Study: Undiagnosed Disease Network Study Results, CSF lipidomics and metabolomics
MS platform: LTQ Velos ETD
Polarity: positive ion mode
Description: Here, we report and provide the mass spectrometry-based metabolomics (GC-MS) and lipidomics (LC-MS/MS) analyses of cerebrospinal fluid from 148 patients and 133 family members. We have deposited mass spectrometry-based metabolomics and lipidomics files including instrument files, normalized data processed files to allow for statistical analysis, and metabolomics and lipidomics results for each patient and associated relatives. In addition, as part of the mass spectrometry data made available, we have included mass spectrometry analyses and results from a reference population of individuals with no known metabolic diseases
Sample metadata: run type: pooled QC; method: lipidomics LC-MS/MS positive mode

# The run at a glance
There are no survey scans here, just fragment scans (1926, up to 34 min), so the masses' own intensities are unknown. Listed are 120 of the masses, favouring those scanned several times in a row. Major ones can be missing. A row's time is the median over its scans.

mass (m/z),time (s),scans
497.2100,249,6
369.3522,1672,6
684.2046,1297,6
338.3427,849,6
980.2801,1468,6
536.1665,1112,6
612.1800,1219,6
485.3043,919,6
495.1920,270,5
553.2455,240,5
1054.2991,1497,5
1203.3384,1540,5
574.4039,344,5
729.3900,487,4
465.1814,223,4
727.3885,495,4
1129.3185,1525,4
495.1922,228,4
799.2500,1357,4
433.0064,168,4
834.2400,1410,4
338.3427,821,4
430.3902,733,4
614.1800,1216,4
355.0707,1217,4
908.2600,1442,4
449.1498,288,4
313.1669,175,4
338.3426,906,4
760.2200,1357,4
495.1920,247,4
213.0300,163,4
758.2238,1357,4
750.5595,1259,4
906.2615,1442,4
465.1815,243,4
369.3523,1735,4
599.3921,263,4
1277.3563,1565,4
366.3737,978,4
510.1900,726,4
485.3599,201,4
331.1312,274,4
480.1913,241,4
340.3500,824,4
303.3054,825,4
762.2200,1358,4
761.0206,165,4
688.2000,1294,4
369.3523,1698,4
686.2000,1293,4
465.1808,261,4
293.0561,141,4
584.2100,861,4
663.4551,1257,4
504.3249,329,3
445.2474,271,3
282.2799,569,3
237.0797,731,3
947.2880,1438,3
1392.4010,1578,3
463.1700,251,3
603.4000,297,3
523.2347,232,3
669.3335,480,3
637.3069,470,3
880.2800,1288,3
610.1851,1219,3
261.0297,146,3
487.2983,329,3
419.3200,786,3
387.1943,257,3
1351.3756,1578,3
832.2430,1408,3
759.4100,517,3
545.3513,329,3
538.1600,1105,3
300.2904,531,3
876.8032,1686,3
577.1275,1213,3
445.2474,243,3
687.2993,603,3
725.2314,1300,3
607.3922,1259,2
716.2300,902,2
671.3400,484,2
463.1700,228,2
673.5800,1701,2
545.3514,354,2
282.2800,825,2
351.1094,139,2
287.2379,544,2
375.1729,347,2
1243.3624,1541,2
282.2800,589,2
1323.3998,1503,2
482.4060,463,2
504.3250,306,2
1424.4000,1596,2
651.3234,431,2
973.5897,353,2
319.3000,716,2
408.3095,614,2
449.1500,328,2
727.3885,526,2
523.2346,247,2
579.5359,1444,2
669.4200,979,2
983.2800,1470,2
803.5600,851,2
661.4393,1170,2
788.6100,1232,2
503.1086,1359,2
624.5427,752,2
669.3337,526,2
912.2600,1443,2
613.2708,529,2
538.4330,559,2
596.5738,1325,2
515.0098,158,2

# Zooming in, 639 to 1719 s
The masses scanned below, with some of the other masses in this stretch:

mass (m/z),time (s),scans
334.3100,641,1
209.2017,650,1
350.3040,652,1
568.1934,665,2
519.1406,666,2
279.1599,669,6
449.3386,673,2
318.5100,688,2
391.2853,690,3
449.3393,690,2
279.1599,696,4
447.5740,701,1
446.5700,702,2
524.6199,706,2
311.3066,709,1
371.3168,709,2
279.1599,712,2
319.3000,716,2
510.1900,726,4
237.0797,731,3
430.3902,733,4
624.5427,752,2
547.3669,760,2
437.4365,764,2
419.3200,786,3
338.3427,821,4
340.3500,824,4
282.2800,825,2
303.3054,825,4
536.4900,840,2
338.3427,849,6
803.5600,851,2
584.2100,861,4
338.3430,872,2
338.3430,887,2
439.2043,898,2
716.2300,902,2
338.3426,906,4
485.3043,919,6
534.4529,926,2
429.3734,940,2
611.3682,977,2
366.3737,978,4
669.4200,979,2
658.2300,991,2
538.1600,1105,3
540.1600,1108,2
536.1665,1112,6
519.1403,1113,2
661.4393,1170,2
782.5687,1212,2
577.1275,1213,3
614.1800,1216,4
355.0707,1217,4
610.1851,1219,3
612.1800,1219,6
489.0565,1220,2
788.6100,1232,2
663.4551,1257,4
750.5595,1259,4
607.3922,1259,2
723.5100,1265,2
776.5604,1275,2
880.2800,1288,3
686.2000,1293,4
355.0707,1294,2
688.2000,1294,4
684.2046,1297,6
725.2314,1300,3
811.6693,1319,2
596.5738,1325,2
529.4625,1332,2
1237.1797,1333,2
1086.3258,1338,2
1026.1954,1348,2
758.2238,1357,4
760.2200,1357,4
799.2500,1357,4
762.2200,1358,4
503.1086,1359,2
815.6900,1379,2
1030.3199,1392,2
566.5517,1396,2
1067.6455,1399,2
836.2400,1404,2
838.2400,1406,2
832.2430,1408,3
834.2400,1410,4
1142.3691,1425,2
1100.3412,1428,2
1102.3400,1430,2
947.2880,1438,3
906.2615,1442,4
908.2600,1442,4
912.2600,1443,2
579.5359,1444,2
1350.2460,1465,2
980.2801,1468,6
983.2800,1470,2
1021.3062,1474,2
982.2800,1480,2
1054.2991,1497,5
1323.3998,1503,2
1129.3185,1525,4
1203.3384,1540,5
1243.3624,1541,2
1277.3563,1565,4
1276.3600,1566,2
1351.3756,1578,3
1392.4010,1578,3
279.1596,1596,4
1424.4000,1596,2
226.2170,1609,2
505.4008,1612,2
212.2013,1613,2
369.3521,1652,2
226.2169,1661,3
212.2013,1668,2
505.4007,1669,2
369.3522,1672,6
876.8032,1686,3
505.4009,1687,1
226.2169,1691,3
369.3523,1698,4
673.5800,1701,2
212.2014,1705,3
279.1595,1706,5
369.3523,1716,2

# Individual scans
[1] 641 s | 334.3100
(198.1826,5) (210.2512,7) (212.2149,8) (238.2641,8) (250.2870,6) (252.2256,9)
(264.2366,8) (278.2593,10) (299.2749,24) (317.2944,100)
Best ion formula, uncertain: C22H40NO+. This scan alone may not settle the call. Much of the strong signal is not assigned to this ion.

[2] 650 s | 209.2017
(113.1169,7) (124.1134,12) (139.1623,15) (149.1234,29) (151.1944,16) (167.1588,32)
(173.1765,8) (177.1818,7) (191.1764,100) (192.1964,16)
Reads as siloxane background ion. This scan alone may not settle the call. Estimated probability 0.93.

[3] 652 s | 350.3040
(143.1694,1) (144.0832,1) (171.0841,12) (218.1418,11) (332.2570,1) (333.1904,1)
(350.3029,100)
The ion is C20H41NNaO2+. Another ion of the same compound would help confirm this.

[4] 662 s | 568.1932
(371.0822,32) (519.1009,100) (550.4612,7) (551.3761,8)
Reads as siloxane background ion. This scan alone may not settle the call. Estimated probability 0.93.

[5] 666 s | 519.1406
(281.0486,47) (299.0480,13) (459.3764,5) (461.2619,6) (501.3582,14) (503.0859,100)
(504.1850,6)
Reads as siloxane background ion. This scan alone may not settle the call. Estimated probability 0.93.

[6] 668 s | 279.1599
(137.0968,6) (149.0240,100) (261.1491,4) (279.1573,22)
Tentatively Dibutyl phthalate, CCCCOC(=O)c1ccccc1C(=O)OCCCC or a related isomer (C16H22O4, [M+H]+). Estimated probability 0.50. Likely class: Benzene and substituted derivatives.
Peak assignments:
  137.0968 C9H13O+
  149.0240 C8H5O3+
  261.1491 C16H21O3+ loss of H2O
  279.1573 C16H23O4+ precursor

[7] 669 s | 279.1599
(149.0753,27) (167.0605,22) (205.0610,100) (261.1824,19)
The ion is C16H23O4+. This scan alone may not settle the call. Much of the strong signal is not assigned to this ion.

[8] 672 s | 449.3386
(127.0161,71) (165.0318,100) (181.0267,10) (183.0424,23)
Best ion formula, uncertain: C26H45N2O4+. This scan alone may not settle the call. Much of the strong signal is not assigned to this ion.

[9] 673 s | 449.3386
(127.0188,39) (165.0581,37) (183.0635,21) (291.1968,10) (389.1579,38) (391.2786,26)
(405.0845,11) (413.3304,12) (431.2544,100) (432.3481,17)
Best ion formula, uncertain: C26H45N2O4+. This scan alone may not settle the call.

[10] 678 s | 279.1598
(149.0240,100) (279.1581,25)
Likely formula C16H22O4 ([M+H]+, ion C16H23O4+). Estimated probability 0.96. Likely class: Benzene and substituted derivatives.
Peak assignments:
  149.0240 C8H5O3+
  279.1581 C16H23O4+ precursor

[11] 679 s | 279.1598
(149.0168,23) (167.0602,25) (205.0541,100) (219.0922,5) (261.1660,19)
The ion is C16H23O4+. This scan alone may not settle the call. Much of the strong signal is not assigned to this ion.

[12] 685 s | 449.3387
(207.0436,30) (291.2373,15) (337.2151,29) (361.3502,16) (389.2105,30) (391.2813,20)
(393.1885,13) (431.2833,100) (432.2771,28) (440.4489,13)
Best ion formula, uncertain: C26H45N2O4+. This scan alone may not settle the call.

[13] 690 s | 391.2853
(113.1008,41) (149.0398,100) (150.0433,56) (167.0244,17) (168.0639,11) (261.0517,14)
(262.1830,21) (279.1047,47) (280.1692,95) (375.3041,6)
Best ion formula, uncertain: C24H39O4+.

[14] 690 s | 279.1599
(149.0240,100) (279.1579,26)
Likely formula C16H22O4 ([M+H]+, ion C16H23O4+). Estimated probability 0.96. Likely class: Benzene and substituted derivatives.
Peak assignments:
  149.0240 C8H5O3+
  279.1579 C16H23O4+ precursor

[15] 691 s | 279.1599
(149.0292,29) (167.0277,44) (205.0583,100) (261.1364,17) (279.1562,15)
The ion is C16H23O4+. This scan alone may not settle the call. Much of the strong signal is not assigned to this ion.

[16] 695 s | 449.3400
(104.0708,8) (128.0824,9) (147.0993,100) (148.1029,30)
By mass alone: 128.0824 C5H10N3O+, 104.0708 C4H10NO2+. No confident formula. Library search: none.

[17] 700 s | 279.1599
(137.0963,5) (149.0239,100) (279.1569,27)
Likely formula C16H22O4 ([M+H]+, ion C16H23O4+). Estimated probability 0.96. Likely class: Benzene and substituted derivatives.
Peak assignments:
  137.0963 C9H13O+
  149.0239 C8H5O3+
  279.1569 C16H23O4+ precursor

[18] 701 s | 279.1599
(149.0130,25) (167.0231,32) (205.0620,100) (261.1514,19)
The ion is C16H23O4+. This scan alone may not settle the call. Much of the strong signal is not assigned to this ion.

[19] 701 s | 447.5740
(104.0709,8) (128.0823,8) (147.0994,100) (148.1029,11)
By mass alone: 128.0823 C5H10N3O+, 104.0709 C4H10NO2+. No confident formula. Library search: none.

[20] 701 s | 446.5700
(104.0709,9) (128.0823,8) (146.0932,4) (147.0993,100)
By mass alone: 128.0823 C5H10N3O+, 104.0709 C4H10NO2+. No confident formula. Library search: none.

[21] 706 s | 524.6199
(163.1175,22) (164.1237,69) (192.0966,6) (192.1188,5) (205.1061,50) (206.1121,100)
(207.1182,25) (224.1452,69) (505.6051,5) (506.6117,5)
Reads as inorganic or metal-containing ion. This scan alone may not settle the call. Estimated probability 0.78.

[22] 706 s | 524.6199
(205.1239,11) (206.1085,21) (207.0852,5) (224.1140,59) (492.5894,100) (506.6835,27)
Reads as inorganic or metal-containing ion. This scan alone may not settle the call. Estimated probability 0.78.

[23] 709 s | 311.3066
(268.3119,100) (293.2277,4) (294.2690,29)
Best ion formula, uncertain: C19H39N2O+. This scan alone may not settle the call. Much of the strong signal is not assigned to this ion.

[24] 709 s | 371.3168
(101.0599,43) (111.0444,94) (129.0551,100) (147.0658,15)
[M+H]+ of C22H42O4, probably Di(2-ethylhexyl) adipate, CCCCC(CC)COC(=O)CCCCC(=O)OCC(CC)CCCC. Estimated probability 0.76. Likely class: Fatty Acyls.
Peak assignments:
  101.0599 C5H9O2+
  111.0444 C6H7O2+
  129.0551 C6H9O3+
  147.0658 C6H11O4+
Chance of each structure for C22H42O4 [M+H]+:
  Di(2-ethylhexyl) adipate, CCCCC(CC)COC(=O)CCCCC(=O)OCC(CC)CCCC, p=0.76
  Dioctyl adipate, CCCCCCCCOC(=O)CCCCC(=O)OCCCCCCCC, p=0.07
  something else, p=0.17

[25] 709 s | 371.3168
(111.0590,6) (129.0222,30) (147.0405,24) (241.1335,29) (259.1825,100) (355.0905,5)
The ion is C22H43O4+. This scan alone may not settle the call. Much of the strong signal is not assigned to this ion.

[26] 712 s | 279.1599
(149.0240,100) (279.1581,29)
Tentatively Dibutyl phthalate, CCCCOC(=O)c1ccccc1C(=O)OCCCC or a related isomer (C16H22O4, [M+H]+). Estimated probability 0.50. Likely class: Benzene and substituted derivatives.
Peak assignments:
  149.0240 C8H5O3+
  279.1581 C16H23O4+ precursor

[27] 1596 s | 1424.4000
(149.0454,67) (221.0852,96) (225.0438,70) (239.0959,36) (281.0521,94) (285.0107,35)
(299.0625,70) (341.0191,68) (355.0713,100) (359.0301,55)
By mass alone: 149.0454 C5H9O5+. No confident formula. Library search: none.

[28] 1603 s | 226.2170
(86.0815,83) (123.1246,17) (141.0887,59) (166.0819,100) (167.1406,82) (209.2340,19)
Best ion formula, uncertain: C14H28NO+. This scan alone may not settle the call.

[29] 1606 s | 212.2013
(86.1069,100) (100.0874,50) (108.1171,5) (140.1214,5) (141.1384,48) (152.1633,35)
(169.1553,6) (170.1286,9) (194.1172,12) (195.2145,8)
The ion is C13H26NO+. This scan alone may not settle the call.

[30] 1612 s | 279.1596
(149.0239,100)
Tentatively Dibutyl phthalate, CCCCOC(=O)c1ccccc1C(=O)OCCCC or a related isomer (C16H22O4, [M+H]+). Estimated probability 0.53. Likely class: Benzene and substituted derivatives.
Peak assignments:
  149.0239 C8H5O3+
Chance of each structure for C16H22O4 [M+H]+:
  Dibutyl phthalate, CCCCOC(=O)c1ccccc1C(=O)OCCCC, p=0.37
  Octyl hydrogen phthalate, CCCCCCCCOC(=O)c1ccccc1C(=O)O, p=0.06
  Diisobutyl phthalate, CC(C)COC(=O)c1ccccc1C(=O)OCC(C)C, p=0.05
  something else, p=0.52

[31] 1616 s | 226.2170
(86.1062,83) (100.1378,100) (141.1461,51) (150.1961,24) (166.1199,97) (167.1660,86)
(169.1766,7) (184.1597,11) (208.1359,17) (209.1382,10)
Best ion formula, uncertain: C14H28NO+. This scan alone may not settle the call.

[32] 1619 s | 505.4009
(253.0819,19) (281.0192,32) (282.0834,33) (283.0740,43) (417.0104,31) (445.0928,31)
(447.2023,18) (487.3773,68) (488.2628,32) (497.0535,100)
Best ion formula, uncertain: C30H53N2O4+. This scan alone may not settle the call. Much of the strong signal is not assigned to this ion.

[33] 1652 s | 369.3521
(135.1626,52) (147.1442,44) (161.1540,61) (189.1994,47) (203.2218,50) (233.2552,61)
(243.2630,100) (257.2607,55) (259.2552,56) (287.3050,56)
Best ion formula, uncertain: C27H45+. This scan alone may not settle the call. Much of the strong signal is not assigned to this ion.

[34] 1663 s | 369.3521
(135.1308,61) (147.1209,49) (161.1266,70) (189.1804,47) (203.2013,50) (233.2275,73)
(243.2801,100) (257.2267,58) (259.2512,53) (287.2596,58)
Best ion formula, uncertain: C27H45+. This scan alone may not settle the call. Much of the strong signal is not assigned to this ion.

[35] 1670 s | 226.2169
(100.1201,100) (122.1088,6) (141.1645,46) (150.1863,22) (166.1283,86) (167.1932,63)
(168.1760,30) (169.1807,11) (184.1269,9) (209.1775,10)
Best ion formula, uncertain: C14H28NO+. This scan alone may not settle the call.

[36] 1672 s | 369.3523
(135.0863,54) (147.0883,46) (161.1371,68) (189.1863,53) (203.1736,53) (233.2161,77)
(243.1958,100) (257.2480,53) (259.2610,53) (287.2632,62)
Best ion formula, uncertain: C27H45+. This scan alone may not settle the call. Much of the strong signal is not assigned to this ion.

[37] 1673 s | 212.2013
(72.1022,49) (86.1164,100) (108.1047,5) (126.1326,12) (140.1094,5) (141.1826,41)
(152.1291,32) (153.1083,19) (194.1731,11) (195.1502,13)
Best ion formula, uncertain: C13H26NO+.

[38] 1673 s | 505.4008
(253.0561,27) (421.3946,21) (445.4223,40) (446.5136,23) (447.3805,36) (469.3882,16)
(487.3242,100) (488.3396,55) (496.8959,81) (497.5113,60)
Best ion formula, uncertain: C30H53N2O4+. This scan alone may not settle the call.

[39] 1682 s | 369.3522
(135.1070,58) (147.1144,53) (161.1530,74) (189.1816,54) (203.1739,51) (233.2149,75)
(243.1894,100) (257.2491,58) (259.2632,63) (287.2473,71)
Best ion formula, uncertain: C27H45+. This scan alone may not settle the call. Much of the strong signal is not assigned to this ion.

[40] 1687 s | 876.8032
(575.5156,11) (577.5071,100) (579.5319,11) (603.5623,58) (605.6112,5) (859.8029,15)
Best ion formula, uncertain: C55H106NO6+. Estimated probability 0.80.
Peak assignments:
  577.5071 C36H67NO4+•
  603.5623 C39H73NO3+•
  859.8029 C55H105NO5+•

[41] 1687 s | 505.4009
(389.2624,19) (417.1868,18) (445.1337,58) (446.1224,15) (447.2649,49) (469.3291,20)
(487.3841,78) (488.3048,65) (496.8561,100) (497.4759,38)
Best ion formula, uncertain: C30H53N2O4+. This scan alone may not settle the call.

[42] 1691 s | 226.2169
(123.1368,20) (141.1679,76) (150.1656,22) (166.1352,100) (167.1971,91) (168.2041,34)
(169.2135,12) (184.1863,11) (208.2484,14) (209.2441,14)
Best ion formula, uncertain: C14H28NO+.

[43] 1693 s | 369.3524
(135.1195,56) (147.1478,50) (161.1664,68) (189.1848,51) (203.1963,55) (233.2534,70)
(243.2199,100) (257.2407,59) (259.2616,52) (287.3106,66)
The ion is C27H45+. This scan alone may not settle the call. Much of the strong signal is not assigned to this ion.

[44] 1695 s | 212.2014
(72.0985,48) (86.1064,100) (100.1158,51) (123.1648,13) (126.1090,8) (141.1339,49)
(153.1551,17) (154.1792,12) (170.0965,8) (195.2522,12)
Best ion formula, uncertain: C13H26NO+. This scan alone may not settle the call.

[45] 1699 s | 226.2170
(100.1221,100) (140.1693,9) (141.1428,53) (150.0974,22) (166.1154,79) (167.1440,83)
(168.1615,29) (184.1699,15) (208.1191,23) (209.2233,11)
Best ion formula, uncertain: C14H28NO+. This scan alone may not settle the call.

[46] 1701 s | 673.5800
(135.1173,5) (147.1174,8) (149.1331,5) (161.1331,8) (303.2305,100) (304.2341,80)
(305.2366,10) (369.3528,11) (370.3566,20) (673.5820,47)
By mass alone: 161.1331 C12H17+, 149.1331 C11H17+, 147.1174 C11H15+. No confident formula. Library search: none.

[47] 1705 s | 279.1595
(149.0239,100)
Likely formula C16H22O4 ([M+H]+, ion C16H23O4+). Estimated probability 0.84. Likely class: Benzene and substituted derivatives.
Peak assignments:
  149.0239 C8H5O3+
Chance of each structure for C16H22O4 [M+H]+:
  Dibutyl phthalate, CCCCOC(=O)c1ccccc1C(=O)OCCCC, p=0.34
  Diisobutyl phthalate, CC(C)COC(=O)c1ccccc1C(=O)OCC(C)C, p=0.07
  Octyl hydrogen phthalate, CCCCCCCCOC(=O)c1ccccc1C(=O)O, p=0.06
  something else, p=0.53

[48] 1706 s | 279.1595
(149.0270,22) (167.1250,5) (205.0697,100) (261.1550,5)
Best ion formula, uncertain: C16H23O4+. Much of the strong signal is not assigned to this ion.

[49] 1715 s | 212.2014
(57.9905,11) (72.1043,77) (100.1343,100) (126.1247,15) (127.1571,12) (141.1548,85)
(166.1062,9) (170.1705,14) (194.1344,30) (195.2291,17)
Best ion formula, uncertain: C13H26NO+.

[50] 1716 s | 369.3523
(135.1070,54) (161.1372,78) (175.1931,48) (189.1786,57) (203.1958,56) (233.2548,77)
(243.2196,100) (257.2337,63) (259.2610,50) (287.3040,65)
Best ion formula, uncertain: C27H45+. This scan alone may not settle the call. Much of the strong signal is not assigned to this ion.

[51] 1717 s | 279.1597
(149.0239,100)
Likely formula C16H22O4 ([M+H]+, ion C16H23O4+). Estimated probability 0.87. Likely class: Benzene and substituted derivatives.
Peak assignments:
  149.0239 C8H5O3+
Chance of each structure for C16H22O4 [M+H]+:
  Dibutyl phthalate, CCCCOC(=O)c1ccccc1C(=O)OCCCC, p=0.34
  Diisobutyl phthalate, CC(C)COC(=O)c1ccccc1C(=O)OCC(C)C, p=0.08
  Octyl hydrogen phthalate, CCCCCCCCOC(=O)c1ccccc1C(=O)O, p=0.06
  2-Methyl butyl propyl phthalate, CCCOC(=O)c1ccccc1C(=O)OCC(C)CC, p=0.03
  something else, p=0.49

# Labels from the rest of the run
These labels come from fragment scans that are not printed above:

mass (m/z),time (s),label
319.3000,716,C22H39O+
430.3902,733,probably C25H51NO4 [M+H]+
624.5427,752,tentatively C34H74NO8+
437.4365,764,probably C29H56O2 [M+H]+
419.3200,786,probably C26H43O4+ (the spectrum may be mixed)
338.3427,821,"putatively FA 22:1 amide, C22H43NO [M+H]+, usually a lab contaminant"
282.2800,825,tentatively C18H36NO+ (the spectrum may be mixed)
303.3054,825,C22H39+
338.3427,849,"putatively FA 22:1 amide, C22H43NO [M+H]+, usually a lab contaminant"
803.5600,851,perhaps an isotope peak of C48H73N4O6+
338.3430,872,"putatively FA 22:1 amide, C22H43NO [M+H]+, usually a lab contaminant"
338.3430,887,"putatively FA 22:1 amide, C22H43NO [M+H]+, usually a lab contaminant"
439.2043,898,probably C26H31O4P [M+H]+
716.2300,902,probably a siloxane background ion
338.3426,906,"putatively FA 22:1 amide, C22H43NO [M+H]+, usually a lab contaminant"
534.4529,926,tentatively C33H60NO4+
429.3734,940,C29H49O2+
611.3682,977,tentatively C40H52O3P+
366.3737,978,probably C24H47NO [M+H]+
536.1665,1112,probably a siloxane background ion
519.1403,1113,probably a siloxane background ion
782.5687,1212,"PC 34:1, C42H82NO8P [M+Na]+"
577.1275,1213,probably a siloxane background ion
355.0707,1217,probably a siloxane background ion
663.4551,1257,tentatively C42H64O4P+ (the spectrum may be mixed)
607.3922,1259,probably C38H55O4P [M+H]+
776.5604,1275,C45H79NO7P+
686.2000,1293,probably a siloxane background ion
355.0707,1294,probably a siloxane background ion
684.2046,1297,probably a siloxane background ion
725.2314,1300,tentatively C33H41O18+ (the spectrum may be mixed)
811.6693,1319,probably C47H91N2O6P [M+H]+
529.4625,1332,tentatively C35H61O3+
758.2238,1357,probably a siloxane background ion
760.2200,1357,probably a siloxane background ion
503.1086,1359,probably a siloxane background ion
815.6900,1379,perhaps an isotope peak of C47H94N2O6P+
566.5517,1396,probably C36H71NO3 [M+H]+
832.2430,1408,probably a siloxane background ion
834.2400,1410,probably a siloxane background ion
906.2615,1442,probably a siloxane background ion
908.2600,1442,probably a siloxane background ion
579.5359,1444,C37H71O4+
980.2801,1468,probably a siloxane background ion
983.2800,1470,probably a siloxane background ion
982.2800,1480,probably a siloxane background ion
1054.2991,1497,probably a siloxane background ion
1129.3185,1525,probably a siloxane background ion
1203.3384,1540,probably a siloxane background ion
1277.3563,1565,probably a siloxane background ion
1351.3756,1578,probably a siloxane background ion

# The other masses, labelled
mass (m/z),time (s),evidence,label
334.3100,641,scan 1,tentatively C22H40NO+ (the spectrum may be mixed)
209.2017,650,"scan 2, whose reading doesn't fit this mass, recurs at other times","unlabelled (perhaps background, or a peak's tail)"
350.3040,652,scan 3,probably C20H41NNaO2+
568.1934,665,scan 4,probably a siloxane background ion
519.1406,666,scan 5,probably a siloxane background ion
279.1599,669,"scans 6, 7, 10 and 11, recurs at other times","tentatively Dibutyl phthalate or an isomer, C16H22O4 [M+H]+, usually a lab contaminant (perhaps background, or a peak's tail)"
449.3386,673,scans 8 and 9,tentatively C26H45N2O4+ (the spectrum may be mixed)
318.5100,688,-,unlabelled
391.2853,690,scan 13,tentatively C24H39O4+
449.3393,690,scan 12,tentatively C26H45N2O4+
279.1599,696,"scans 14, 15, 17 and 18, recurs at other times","probably C16H22O4 [M+H]+ (perhaps background, or a peak's tail)"
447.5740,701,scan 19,unlabelled
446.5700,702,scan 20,unlabelled
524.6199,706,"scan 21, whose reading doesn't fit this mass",unlabelled
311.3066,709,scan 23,tentatively C19H39N2O+ (the spectrum may be mixed)
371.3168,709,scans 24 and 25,"likely Di(2-ethylhexyl) adipate, C22H42O4 [M+H]+, usually a lab contaminant"
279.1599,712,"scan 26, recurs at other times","tentatively Dibutyl phthalate or an isomer, C16H22O4 [M+H]+, usually a lab contaminant (perhaps background, or a peak's tail)"
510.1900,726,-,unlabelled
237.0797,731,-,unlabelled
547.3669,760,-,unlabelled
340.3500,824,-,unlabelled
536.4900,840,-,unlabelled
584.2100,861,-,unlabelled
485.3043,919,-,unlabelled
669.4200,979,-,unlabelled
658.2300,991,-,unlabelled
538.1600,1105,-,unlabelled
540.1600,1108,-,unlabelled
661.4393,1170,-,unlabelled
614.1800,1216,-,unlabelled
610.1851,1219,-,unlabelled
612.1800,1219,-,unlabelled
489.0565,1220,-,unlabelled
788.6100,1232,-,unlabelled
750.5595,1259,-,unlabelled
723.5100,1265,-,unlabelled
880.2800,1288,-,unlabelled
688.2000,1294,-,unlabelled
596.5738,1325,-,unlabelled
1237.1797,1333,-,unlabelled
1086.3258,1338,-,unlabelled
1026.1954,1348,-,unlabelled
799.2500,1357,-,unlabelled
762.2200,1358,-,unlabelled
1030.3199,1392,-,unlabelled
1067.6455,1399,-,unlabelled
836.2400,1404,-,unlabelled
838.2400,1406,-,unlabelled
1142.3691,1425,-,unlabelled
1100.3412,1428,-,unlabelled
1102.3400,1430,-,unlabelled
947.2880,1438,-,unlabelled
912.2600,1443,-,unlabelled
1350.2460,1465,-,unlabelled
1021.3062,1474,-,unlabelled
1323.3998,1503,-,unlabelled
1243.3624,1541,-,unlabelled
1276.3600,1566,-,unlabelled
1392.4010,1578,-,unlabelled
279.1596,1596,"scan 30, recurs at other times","tentatively Dibutyl phthalate or an isomer, C16H22O4 [M+H]+, usually a lab contaminant (perhaps background, or a peak's tail)"
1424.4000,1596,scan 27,unlabelled
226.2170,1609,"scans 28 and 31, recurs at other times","tentatively C14H28NO+ (perhaps background, or a peak's tail)"
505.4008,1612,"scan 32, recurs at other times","tentatively C30H53N2O4+ (the spectrum may be mixed) (perhaps background, or a peak's tail)"
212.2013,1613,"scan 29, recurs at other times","probably C13H26NO+ (perhaps background, or a peak's tail)"
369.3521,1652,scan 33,tentatively C27H45+ (the spectrum may be mixed)
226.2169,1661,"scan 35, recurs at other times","tentatively C14H28NO+ (perhaps background, or a peak's tail)"
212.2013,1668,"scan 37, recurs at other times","tentatively C13H26NO+ (perhaps background, or a peak's tail)"
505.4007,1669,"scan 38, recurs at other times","tentatively C30H53N2O4+ (perhaps background, or a peak's tail)"
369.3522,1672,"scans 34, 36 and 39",tentatively C27H45+ (the spectrum may be mixed)
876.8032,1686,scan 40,tentatively C55H106NO6+
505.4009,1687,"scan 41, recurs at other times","tentatively C30H53N2O4+ (perhaps background, or a peak's tail)"
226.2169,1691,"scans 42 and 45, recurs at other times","tentatively C14H28NO+ (perhaps background, or a peak's tail)"
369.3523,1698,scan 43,probably C27H45+ (the spectrum may be mixed)
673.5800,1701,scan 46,unlabelled
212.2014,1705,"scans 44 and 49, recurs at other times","tentatively C13H26NO+ (perhaps background, or a peak's tail)"
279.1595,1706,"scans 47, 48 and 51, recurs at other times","probably C16H22O4 [M+H]+ (perhaps background, or a peak's tail)"
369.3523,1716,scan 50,tentatively C27H45+ (the spectrum may be mixed)